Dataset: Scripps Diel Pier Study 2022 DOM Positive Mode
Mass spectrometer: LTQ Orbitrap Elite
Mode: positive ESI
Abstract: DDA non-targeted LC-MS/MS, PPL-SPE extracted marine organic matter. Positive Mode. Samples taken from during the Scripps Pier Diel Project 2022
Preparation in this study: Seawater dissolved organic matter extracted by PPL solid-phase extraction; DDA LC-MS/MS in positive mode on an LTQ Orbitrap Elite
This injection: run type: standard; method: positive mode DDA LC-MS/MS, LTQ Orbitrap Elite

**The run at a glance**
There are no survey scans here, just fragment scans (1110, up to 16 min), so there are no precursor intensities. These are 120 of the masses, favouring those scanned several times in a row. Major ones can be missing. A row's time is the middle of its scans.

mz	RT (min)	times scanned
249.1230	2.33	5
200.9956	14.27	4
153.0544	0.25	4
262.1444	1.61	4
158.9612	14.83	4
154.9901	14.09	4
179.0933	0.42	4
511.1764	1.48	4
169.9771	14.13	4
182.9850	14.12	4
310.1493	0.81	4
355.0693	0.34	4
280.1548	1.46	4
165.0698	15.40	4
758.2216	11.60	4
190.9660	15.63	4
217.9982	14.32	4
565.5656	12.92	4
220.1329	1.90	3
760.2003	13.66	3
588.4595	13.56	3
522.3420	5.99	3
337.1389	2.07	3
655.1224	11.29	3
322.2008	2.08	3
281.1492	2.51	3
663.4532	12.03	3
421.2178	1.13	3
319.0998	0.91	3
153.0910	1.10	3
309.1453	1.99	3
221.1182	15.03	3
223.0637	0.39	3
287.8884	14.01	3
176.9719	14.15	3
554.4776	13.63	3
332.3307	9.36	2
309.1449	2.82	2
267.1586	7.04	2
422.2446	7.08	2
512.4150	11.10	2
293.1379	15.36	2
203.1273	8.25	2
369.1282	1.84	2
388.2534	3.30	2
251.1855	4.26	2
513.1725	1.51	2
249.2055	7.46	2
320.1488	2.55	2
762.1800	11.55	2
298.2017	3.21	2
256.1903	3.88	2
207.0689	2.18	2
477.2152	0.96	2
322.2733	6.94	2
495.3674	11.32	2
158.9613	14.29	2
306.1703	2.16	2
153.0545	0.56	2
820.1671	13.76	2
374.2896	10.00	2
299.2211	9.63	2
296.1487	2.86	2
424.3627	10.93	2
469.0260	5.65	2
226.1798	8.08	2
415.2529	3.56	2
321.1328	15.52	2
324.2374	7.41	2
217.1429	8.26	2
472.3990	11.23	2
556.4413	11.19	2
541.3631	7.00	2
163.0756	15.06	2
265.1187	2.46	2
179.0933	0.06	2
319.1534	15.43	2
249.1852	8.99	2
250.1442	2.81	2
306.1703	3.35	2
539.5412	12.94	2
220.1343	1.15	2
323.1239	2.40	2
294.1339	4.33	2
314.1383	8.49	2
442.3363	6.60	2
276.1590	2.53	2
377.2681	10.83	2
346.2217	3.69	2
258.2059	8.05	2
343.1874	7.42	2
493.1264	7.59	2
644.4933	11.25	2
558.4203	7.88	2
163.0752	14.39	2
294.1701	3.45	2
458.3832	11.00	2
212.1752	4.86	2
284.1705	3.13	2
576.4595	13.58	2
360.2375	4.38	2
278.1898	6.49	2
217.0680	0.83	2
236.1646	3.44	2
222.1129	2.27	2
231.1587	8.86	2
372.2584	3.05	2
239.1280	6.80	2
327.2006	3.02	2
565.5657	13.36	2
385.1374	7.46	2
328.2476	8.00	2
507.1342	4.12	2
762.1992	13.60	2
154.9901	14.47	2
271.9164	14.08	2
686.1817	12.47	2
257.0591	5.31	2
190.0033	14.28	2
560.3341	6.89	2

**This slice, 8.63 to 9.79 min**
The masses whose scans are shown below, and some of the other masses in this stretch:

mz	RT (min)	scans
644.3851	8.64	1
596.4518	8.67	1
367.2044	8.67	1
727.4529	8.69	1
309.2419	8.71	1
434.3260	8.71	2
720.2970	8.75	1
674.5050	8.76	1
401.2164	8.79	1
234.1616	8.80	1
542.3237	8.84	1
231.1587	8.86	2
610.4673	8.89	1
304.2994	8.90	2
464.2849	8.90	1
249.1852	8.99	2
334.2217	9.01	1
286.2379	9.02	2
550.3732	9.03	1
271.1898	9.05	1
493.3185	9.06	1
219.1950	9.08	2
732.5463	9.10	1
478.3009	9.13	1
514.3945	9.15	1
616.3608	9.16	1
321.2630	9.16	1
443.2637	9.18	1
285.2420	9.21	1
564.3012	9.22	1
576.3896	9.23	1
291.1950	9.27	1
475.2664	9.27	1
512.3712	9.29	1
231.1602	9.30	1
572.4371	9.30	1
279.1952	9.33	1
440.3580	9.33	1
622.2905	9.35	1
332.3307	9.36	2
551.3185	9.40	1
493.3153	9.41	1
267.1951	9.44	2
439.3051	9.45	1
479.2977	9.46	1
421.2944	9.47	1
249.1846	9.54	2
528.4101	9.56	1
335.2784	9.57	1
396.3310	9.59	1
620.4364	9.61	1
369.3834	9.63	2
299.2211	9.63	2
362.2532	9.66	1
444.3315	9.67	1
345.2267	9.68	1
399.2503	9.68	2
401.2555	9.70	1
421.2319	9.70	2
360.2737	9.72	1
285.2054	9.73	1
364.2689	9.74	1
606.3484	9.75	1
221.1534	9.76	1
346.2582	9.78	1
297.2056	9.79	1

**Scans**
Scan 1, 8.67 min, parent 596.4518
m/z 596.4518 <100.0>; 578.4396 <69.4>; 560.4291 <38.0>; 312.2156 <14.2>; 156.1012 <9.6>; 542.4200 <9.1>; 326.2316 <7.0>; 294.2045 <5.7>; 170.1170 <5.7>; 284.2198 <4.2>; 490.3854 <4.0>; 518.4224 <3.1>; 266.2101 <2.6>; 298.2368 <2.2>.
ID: The ion is C34H62NO7+. (p = 0.91).
Annotated peaks:
  m/z 156.1012 C8H14NO2+
  m/z 170.1170 C9H16NO2+
  m/z 284.2198 C16H30NO3+
  m/z 294.2045 C17H28NO3+
  m/z 312.2156 C17H30NO4+
  m/z 326.2316 C18H32NO4+
  m/z 490.3854 C30H52NO4+ (C4H10O3 lost)
  m/z 542.4200 C34H56NO4+ (3 H2O lost)
  m/z 560.4291 C34H58NO5+ (2 H2O lost)
  m/z 578.4396 C34H60NO6+ (H2O lost)
  m/z 596.4518 C34H62NO7+ (precursor)

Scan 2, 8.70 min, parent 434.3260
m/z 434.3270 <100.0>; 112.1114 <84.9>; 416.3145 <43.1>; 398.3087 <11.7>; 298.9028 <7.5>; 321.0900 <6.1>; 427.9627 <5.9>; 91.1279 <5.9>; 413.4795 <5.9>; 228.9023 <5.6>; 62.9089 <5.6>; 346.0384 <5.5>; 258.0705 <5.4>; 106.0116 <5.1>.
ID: Neutral losses: H2O to 416.3145. Formula candidates: C26H44NO4+, score 0.87. If C26H44NO4+: fragment formulas: 416.3145 C26H42NO3+, 112.1114 C7H14N+. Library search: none.

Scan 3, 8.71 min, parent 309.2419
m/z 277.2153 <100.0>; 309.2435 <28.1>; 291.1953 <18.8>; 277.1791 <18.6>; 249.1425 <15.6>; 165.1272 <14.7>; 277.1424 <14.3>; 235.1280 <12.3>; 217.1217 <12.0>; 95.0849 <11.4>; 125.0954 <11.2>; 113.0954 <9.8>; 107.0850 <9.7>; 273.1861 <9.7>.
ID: The ion is C19H33O3+. (p = 0.91).
Annotated peaks:
  m/z 95.0849 C7H11+
  m/z 107.0850 C8H11+
  m/z 113.0954 C7H13O+ (C12H20O2 lost)
  m/z 125.0954 C8H13O+ (C11H20O2 lost)
  m/z 165.1272 C11H17O+ (C8H16O2 lost)
  m/z 277.2153 C18H29O2+ (CH4O lost)
  m/z 309.2435 C19H33O3+ (precursor)

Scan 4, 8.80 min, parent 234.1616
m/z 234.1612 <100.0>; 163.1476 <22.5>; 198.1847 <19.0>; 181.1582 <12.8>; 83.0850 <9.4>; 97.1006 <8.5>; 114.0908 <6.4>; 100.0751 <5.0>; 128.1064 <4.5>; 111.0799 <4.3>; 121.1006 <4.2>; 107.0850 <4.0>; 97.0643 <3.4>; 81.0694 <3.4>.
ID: Ion formula probably C12H25ClNO+. (p = 0.79).
Annotated peaks:
  m/z 81.0694 C6H9+
  m/z 83.0850 C6H11+ (C6H14ClNO lost)
  m/z 97.0643 C6H9O+
  m/z 97.1006 C7H13+ (C5H12ClNO lost)
  m/z 100.0751 C5H10NO+ (C7H15Cl lost)
  m/z 107.0850 C8H11+
  m/z 111.0799 C7H11O+
  m/z 114.0908 C6H12NO+ (C6H13Cl lost)
  m/z 121.1006 C9H13+
  m/z 128.1064 C7H14NO+ (C5H11Cl lost)
  m/z 198.1847 C12H24NO+ (HCl lost)
  m/z 234.1612 C12H25ClNO+ (precursor)

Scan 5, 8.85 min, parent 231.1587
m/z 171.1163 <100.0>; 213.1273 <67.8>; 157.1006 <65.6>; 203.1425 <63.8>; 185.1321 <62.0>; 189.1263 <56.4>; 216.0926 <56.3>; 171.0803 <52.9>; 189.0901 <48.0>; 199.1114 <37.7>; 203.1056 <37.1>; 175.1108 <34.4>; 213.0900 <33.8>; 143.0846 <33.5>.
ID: Formula: undetermined. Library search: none.

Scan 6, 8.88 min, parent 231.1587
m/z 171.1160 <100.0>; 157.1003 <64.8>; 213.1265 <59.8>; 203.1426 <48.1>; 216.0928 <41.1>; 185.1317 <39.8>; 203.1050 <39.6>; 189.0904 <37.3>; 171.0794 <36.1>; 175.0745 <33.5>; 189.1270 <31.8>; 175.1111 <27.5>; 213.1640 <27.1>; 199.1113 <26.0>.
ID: Formula: undetermined. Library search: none.

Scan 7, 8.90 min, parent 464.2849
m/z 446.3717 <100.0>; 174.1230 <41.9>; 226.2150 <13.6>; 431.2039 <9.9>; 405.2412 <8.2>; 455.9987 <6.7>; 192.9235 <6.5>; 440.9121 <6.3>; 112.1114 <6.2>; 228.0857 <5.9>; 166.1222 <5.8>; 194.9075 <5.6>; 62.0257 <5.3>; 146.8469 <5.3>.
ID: Small ions: 174.1230 C7H16N3O2+, 166.1222 C10H16NO+, 112.1114 C7H14N+. Formula: undetermined. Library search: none.

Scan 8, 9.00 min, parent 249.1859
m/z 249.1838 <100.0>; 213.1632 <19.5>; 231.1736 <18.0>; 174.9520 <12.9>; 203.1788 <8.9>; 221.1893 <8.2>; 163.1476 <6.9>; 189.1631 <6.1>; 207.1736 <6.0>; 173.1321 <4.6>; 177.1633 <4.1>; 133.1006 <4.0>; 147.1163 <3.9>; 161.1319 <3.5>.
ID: Likely formula C16H24O2 ([M+H]+, ion C16H25O2+). (p = 0.74).
Annotated peaks:
  m/z 133.1006 C10H13+ (C6H12O2 lost)
  m/z 147.1163 C11H15+ (C5H10O2 lost)
  m/z 161.1319 C12H17+ (C4H8O2 lost)
  m/z 163.1476 C12H19+ (C4H6O2 lost)
  m/z 173.1321 C13H17+ (C3H8O2 lost)
  m/z 177.1633 C13H21+ (C3H4O2 lost)
  m/z 189.1631 C14H21+ (C2H4O2 lost)
  m/z 203.1788 C15H23+ (CH2O2 lost)
  m/z 207.1736 C14H23O+ (C2H2O lost)
  m/z 213.1632 C16H21+ (2 H2O lost)
  m/z 221.1893 C15H25O+ (CO lost)
  m/z 231.1736 C16H23O+ (H2O lost)
  m/z 249.1838 C16H25O2+ (precursor)

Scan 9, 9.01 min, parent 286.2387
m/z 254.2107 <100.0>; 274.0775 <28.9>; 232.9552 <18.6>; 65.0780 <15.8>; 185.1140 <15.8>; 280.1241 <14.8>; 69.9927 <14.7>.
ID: Ion formula probably C16H32NO3+. This scan alone may not settle the call. (p = 0.81).
Annotated peaks:
  m/z 69.9927 C2NO2+
  m/z 254.2107 C15H28NO2+ (CH4O lost)

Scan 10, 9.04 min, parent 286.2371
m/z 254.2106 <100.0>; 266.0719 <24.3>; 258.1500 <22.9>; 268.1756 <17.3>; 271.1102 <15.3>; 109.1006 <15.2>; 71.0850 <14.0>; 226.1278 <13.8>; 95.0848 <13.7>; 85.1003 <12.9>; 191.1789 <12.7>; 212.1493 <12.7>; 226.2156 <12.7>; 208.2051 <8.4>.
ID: Ion formula probably C16H32NO3+. (p = 0.84).
Annotated peaks:
  m/z 71.0850 C5H11+
  m/z 85.1003 C6H13+
  m/z 95.0848 C7H11+ (C9H21NO3 lost)
  m/z 109.1006 C8H13+ (C8H19NO3 lost)
  m/z 191.1789 C14H23+
  m/z 208.2051 C14H26N+ (C2H6O3 lost)
  m/z 226.2156 C14H28NO+ (C2H4O2 lost)
  m/z 254.2106 C15H28NO2+ (CH4O lost)

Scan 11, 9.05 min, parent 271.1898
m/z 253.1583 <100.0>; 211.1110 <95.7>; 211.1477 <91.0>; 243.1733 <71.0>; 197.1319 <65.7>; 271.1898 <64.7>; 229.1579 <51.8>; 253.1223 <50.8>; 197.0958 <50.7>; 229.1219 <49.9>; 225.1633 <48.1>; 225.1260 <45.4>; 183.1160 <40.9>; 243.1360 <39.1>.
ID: The ion is C15H27O4+. This scan alone may not settle the call.

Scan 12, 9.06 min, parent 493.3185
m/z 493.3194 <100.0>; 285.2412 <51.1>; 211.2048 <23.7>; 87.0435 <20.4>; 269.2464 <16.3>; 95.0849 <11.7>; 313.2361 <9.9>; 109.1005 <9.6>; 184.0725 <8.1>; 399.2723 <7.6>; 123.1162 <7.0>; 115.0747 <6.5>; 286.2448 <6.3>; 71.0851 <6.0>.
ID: Formula candidates: C25H49O7S+, score 0.80. If right, neutral C25H48O7S, [M+H]+. If C25H49O7S+: fragments: 399.2723 C22H39O6+, 313.2361 C18H33O4+, 285.2412 C17H33O3+, 269.2464 C17H33O2+, 211.2048 C14H27O+, 123.1162 C9H15+, 115.0747 C6H11O2+, 109.1005 C8H13+, 95.0849 C7H11+, 87.0435 C4H7O2+, 71.0851 C5H11+. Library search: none.

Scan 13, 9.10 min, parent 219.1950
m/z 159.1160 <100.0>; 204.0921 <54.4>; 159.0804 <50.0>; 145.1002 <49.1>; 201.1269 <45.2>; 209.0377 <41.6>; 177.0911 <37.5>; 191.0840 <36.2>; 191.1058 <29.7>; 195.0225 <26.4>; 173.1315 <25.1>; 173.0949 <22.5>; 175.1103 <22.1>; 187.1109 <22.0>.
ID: The ion is C12H27O3+. This scan alone may not settle the call.

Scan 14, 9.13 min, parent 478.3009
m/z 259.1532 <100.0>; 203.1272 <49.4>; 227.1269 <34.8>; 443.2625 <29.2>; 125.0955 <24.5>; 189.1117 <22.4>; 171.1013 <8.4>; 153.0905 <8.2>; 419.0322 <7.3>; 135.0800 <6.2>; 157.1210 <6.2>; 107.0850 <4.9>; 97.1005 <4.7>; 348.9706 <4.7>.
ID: Ion formula probably C23H44NO9+.
Annotated peaks:
  m/z 97.1005 C7H13+
  m/z 107.0850 C8H11+
  m/z 125.0955 C8H13O+
  m/z 135.0800 C9H11O+
  m/z 153.0905 C9H13O2+
  m/z 157.1210 C9H17O2+
  m/z 171.1013 C9H15O3+
  m/z 189.1117 C9H17O4+
  m/z 203.1272 C10H19O4+
  m/z 227.1269 C12H19O4+
  m/z 259.1532 C13H23O5+
  m/z 443.2625 C23H39O8+ (H2O + NH3 lost)

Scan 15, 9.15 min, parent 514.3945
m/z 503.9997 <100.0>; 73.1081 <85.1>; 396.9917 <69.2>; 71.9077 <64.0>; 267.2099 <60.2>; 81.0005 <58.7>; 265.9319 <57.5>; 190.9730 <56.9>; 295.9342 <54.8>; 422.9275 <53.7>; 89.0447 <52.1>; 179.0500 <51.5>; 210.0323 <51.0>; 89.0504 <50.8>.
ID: The ion is C25H56NO9+. This scan alone may not settle the call.

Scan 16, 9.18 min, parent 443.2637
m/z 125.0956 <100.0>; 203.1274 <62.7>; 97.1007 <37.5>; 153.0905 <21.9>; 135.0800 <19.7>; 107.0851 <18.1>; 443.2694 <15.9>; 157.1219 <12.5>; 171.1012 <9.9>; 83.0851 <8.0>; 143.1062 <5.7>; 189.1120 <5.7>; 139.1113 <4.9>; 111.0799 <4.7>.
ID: Likely formula C23H38O8 ([M+H]+, ion C23H39O8+). (p = 0.74).
Annotated peaks:
  m/z 83.0851 C6H11+
  m/z 97.1007 C7H13+
  m/z 107.0851 C8H11+
  m/z 111.0799 C7H11O+
  m/z 125.0956 C8H13O+
  m/z 135.0800 C9H11O+
  m/z 139.1113 C9H15O+
  m/z 143.1062 C8H15O2+
  m/z 153.0905 C9H13O2+
  m/z 157.1219 C9H17O2+
  m/z 171.1012 C9H15O3+
  m/z 189.1120 C9H17O4+
  m/z 203.1274 C10H19O4+

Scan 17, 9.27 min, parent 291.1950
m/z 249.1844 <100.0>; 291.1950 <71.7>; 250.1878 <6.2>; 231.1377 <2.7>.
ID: Likely formula C18H26O3 ([M+H]+, ion C18H27O3+). (p = 0.72).
Chance of each structure for C18H26O3 [M+H]+:
  0.15 COc1cc(C)c(OC(C)=O)c2c1C(C)CCC2C(C)C
  0.85 something else
Annotated peaks:
  m/z 249.1844 C16H25O2+ (C2H2O lost)
  m/z 291.1950 C18H27O3+ (precursor)

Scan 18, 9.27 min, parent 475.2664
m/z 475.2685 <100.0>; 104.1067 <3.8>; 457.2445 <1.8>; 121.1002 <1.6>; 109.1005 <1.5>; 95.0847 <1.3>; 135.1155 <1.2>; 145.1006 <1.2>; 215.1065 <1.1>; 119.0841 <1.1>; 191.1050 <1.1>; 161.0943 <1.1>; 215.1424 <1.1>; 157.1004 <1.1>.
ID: Small ions: 157.1004 C12H13+, 145.1006 C11H13+, 135.1155 C10H15+, 121.1002 C9H13+, 109.1005 C8H13+, 104.1067 C5H14NO+, 95.0847 C7H11+. Formula: undetermined. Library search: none.

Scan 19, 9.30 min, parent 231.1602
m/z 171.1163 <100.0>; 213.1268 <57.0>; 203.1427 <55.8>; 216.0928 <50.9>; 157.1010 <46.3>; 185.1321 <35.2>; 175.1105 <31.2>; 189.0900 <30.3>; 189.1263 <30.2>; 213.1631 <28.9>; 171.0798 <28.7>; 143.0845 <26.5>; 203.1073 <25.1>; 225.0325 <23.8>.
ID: Small ions: 171.1163 C13H15+, 157.1010 C12H13+. Formula: undetermined. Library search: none.

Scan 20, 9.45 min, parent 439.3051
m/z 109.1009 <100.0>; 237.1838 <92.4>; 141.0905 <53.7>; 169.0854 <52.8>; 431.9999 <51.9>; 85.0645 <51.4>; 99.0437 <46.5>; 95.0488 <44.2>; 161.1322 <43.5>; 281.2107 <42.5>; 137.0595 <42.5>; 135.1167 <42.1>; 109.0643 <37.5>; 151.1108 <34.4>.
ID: Ion formula probably C25H43O6+. (p = 0.58).
Chance of each structure for C25H42O6 [M+H]+:
  0.29 Herboxidiene, COC(C(C)O)C(C)C1OC1(C)CC(C)C=CC=C(C)C1OC(CC(=O)O)CCC1C
  0.06 COC(C(C)O)C(C)C(O)C(C)=CC(C)C=CC=C(C)C1OC(CC(=O)O)CCC1C
  0.65 something else
Annotated peaks:
  m/z 85.0645 C5H9O+
  m/z 95.0488 C6H7O+
  m/z 99.0437 C5H7O2+
  m/z 109.0643 C7H9O+
  m/z 109.1009 C8H13+
  m/z 135.1167 C10H15+
  m/z 137.0595 C8H9O2+
  m/z 141.0905 C8H13O2+
  m/z 151.1108 C10H15O+
  m/z 161.1322 C12H17+
  m/z 169.0854 C9H13O3+
  m/z 237.1838 C15H25O2+
  m/z 281.2107 C17H29O3+ (C8H14O3 lost)

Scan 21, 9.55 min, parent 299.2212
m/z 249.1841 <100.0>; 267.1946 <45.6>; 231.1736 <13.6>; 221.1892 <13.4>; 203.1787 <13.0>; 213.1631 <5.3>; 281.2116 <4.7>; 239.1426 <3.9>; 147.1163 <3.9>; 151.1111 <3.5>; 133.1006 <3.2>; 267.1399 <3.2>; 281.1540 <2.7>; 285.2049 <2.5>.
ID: A weak lead: FA 16:2;O2 methyl ester, C17H30O4, [M+H]+. (p = 0.53).
Annotated peaks:
  m/z 203.1787 C15H23+
  m/z 213.1631 C16H21+
  m/z 221.1892 C15H25O+ (C2H6O3 lost)
  m/z 231.1736 C16H23O+
  m/z 249.1841 C16H25O2+
  m/z 267.1946 C16H27O3+ (CH4O lost)

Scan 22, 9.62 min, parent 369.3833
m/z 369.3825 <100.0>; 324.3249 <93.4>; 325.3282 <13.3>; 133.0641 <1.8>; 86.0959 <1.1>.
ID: Likely Stearamidopropyl dimethylamine, CCCCCCCCCCCCCCCCCC(=O)NCCCN(C)C or a close isomer (C23H48N2O, [M+H]+). (p = 0.78). Likely class: Fatty Acyls.
Annotated peaks:
  m/z 324.3249 C21H42NO+ (C2H7N lost)
  m/z 369.3825 C23H49N2O+ (precursor)

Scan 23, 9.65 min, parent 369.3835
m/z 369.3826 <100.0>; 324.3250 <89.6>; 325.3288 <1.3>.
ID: Likely Stearamidopropyl dimethylamine, CCCCCCCCCCCCCCCCCC(=O)NCCCN(C)C or a close isomer (C23H48N2O, [M+H]+). (p = 0.80). Likely class: Fatty Acyls.
Annotated peaks:
  m/z 324.3250 C21H42NO+ (C2H7N lost)
  m/z 369.3826 C23H49N2O+ (precursor)

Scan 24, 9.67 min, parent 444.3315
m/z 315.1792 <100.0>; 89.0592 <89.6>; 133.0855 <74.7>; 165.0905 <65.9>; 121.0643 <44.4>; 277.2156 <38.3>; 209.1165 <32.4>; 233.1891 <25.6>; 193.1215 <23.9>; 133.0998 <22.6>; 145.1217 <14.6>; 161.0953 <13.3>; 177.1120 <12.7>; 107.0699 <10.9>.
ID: [M+NH4]+ of C24H42O6, probably CC(C)(C)CC(C)(C)c1ccc(OCCOCCOCCOCCOCCO)cc1. (p = 0.74). Likely class: Benzene and substituted derivatives.
Chance of each structure for C24H42O6 [M+NH4]+:
  0.74 CC(C)(C)CC(C)(C)c1ccc(OCCOCCOCCOCCOCCO)cc1
  0.26 something else
Annotated peaks:
  m/z 107.0699 C4H11O3+
  m/z 121.0643 C8H9O+
  m/z 133.0998 C10H13+
  m/z 145.1217 C8H17O2+
  m/z 161.0953 C11H13O+
  m/z 165.0905 C10H13O2+
  m/z 193.1215 C12H17O2+
  m/z 209.1165 C12H17O3+
  m/z 233.1891 C16H25O+
  m/z 315.1792 C16H27O6+ (C8H19N lost)

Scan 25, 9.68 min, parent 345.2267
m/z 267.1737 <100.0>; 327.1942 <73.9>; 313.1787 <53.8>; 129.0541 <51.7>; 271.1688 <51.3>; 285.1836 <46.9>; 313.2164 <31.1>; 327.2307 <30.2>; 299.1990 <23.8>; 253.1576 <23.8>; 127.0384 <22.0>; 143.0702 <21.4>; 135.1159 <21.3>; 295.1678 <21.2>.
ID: The ion is C18H33O6+. This scan alone may not settle the call.

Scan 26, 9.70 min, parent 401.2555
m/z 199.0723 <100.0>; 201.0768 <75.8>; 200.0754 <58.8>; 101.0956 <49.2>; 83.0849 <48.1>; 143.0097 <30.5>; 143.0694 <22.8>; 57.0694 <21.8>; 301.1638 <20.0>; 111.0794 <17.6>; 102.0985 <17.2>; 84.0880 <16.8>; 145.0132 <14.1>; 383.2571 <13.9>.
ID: Small ions: 143.0694 C7H11O3+, 101.0956 C6H13O+, 83.0849 C6H11+, 57.0694 C4H9+. Formula: undetermined. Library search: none.

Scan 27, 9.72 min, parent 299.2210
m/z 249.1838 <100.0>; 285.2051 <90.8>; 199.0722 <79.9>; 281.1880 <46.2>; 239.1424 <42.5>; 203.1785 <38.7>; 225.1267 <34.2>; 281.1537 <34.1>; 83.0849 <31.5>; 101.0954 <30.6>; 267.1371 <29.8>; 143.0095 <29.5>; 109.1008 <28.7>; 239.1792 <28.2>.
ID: Ion formula probably C17H31O4+. (p = 0.61).
Annotated peaks:
  m/z 83.0849 C6H11+
  m/z 101.0954 C6H13O+ (C11H18O3 lost)
  m/z 109.1008 C8H13+ (C9H18O4 lost)
  m/z 203.1785 C15H23+
  m/z 249.1838 C16H25O2+
  m/z 285.2051 C16H29O4+ (CH2 lost)

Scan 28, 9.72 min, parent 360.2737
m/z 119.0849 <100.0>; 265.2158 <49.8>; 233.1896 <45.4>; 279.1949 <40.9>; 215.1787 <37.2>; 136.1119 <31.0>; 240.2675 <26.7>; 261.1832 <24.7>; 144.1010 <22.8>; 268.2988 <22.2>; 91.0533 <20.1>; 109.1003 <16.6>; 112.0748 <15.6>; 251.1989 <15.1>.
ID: Ion formula probably C19H38NO5+. (p = 0.62).
Annotated peaks:
  m/z 91.0533 C7H7+
  m/z 109.1003 C8H13+
  m/z 112.0748 C6H10NO+
  m/z 119.0849 C9H11+
  m/z 136.1119 C9H14N+
  m/z 144.1010 C7H14NO2+
  m/z 215.1787 C16H23+
  m/z 233.1896 C16H25O+
  m/z 240.2675 C16H34N+ (C3H4O5 lost)
  m/z 251.1989 C16H27O2+
  m/z 261.1832 C17H25O2+
  m/z 265.2158 C17H29O2+
  m/z 279.1949 C17H27O3+

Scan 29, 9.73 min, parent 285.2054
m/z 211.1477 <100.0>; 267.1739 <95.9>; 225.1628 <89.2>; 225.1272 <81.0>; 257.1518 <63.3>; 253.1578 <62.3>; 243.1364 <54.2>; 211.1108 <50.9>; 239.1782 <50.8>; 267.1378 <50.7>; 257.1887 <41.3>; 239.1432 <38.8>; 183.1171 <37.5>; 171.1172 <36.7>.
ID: Ion formula probably C16H29O4+.

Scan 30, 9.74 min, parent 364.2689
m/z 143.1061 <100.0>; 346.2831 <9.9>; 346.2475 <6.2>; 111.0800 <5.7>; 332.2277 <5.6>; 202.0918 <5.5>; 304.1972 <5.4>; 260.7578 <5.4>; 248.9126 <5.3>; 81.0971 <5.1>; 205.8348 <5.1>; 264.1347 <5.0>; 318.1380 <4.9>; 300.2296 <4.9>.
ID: Ion formula probably C18H38NO6+. (p = 0.63).
Annotated peaks:
  m/z 111.0800 C7H11O+
  m/z 143.1061 C8H15O2+

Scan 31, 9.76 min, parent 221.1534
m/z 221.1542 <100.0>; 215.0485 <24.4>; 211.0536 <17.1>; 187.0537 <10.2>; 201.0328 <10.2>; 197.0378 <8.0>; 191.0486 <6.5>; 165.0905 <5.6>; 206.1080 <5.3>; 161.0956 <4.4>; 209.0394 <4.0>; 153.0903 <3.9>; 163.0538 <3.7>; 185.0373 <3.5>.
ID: Neutral losses: C4H8 to 165.0905, C5H8 to 153.0903. Small ions: 165.0905 C10H13O2+. Formula: undetermined. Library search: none.

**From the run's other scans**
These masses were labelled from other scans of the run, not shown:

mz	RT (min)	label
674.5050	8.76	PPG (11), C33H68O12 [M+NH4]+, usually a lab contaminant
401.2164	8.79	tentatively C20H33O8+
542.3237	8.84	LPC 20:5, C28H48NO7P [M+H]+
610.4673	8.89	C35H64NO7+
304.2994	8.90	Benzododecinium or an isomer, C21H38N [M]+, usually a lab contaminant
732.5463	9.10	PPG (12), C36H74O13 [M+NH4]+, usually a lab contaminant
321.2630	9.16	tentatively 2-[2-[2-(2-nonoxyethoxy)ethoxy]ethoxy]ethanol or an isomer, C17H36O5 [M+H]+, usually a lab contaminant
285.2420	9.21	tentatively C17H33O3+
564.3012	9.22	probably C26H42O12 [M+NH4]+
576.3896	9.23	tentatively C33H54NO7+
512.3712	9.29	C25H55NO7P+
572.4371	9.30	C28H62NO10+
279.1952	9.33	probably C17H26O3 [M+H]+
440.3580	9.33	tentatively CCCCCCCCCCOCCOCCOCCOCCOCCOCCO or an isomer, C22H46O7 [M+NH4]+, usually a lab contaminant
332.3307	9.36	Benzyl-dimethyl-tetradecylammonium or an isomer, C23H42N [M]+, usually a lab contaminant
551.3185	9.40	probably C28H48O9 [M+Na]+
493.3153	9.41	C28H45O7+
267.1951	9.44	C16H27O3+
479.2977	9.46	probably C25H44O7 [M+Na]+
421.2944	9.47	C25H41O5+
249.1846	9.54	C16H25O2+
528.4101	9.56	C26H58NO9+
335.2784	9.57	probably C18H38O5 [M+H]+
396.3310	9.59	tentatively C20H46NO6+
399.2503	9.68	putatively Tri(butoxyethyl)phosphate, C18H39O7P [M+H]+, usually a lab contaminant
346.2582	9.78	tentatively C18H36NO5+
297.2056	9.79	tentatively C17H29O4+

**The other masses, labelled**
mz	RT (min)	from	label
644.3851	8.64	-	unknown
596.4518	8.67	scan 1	C34H62NO7+
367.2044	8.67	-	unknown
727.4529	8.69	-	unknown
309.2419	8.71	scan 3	C19H33O3+
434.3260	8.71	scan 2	unknown
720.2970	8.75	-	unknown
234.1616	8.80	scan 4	tentatively C12H25ClNO+
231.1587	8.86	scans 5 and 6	unknown
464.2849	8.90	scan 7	unknown
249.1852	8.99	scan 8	probably C16H24O2 [M+H]+
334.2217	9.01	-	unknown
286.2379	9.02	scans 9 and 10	tentatively C16H32NO3+
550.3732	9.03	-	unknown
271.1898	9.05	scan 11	probably C15H27O4+
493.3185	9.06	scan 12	unknown
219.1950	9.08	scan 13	probably C12H27O3+
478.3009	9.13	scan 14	tentatively C23H44NO9+
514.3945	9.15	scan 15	probably C25H56NO9+
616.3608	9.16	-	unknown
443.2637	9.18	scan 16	probably C23H38O8 [M+H]+
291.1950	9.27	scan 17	probably C18H26O3 [M+H]+
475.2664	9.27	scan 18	unknown
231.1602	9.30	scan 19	unknown
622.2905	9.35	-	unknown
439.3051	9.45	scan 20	tentatively C25H43O6+
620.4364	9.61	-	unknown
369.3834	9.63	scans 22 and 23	likely Stearamidopropyl dimethylamine or an isomer, C23H48N2O [M+H]+, usually a lab contaminant
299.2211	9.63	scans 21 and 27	tentatively FA 16:2;O2 methyl ester, C17H30O4 [M+H]+
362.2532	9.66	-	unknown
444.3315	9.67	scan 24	likely CC(C)(C)CC(C)(C)c1ccc(OCCOCCOCCOCCOCCO)cc1, C24H42O6 [M+NH4]+, usually a lab contaminant
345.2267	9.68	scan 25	probably C18H33O6+
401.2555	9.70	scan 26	unknown
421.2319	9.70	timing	probably [M+Na]+ of the molecule that gives 399.2503 (putatively Tri(butoxyethyl)phosphate), usually a lab contaminant
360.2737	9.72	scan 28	tentatively C19H38NO5+
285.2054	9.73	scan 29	tentatively C16H29O4+
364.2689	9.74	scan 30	tentatively C18H38NO6+
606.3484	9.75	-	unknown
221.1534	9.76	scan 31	unknown

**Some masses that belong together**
- At 9.68 min, 2 masses probably come from one molecule, putatively Tri(butoxyethyl)phosphate (C18H39O7P), usually a lab contaminant: 399.2503 [M+H]+ and 421.2319 [M+Na]+.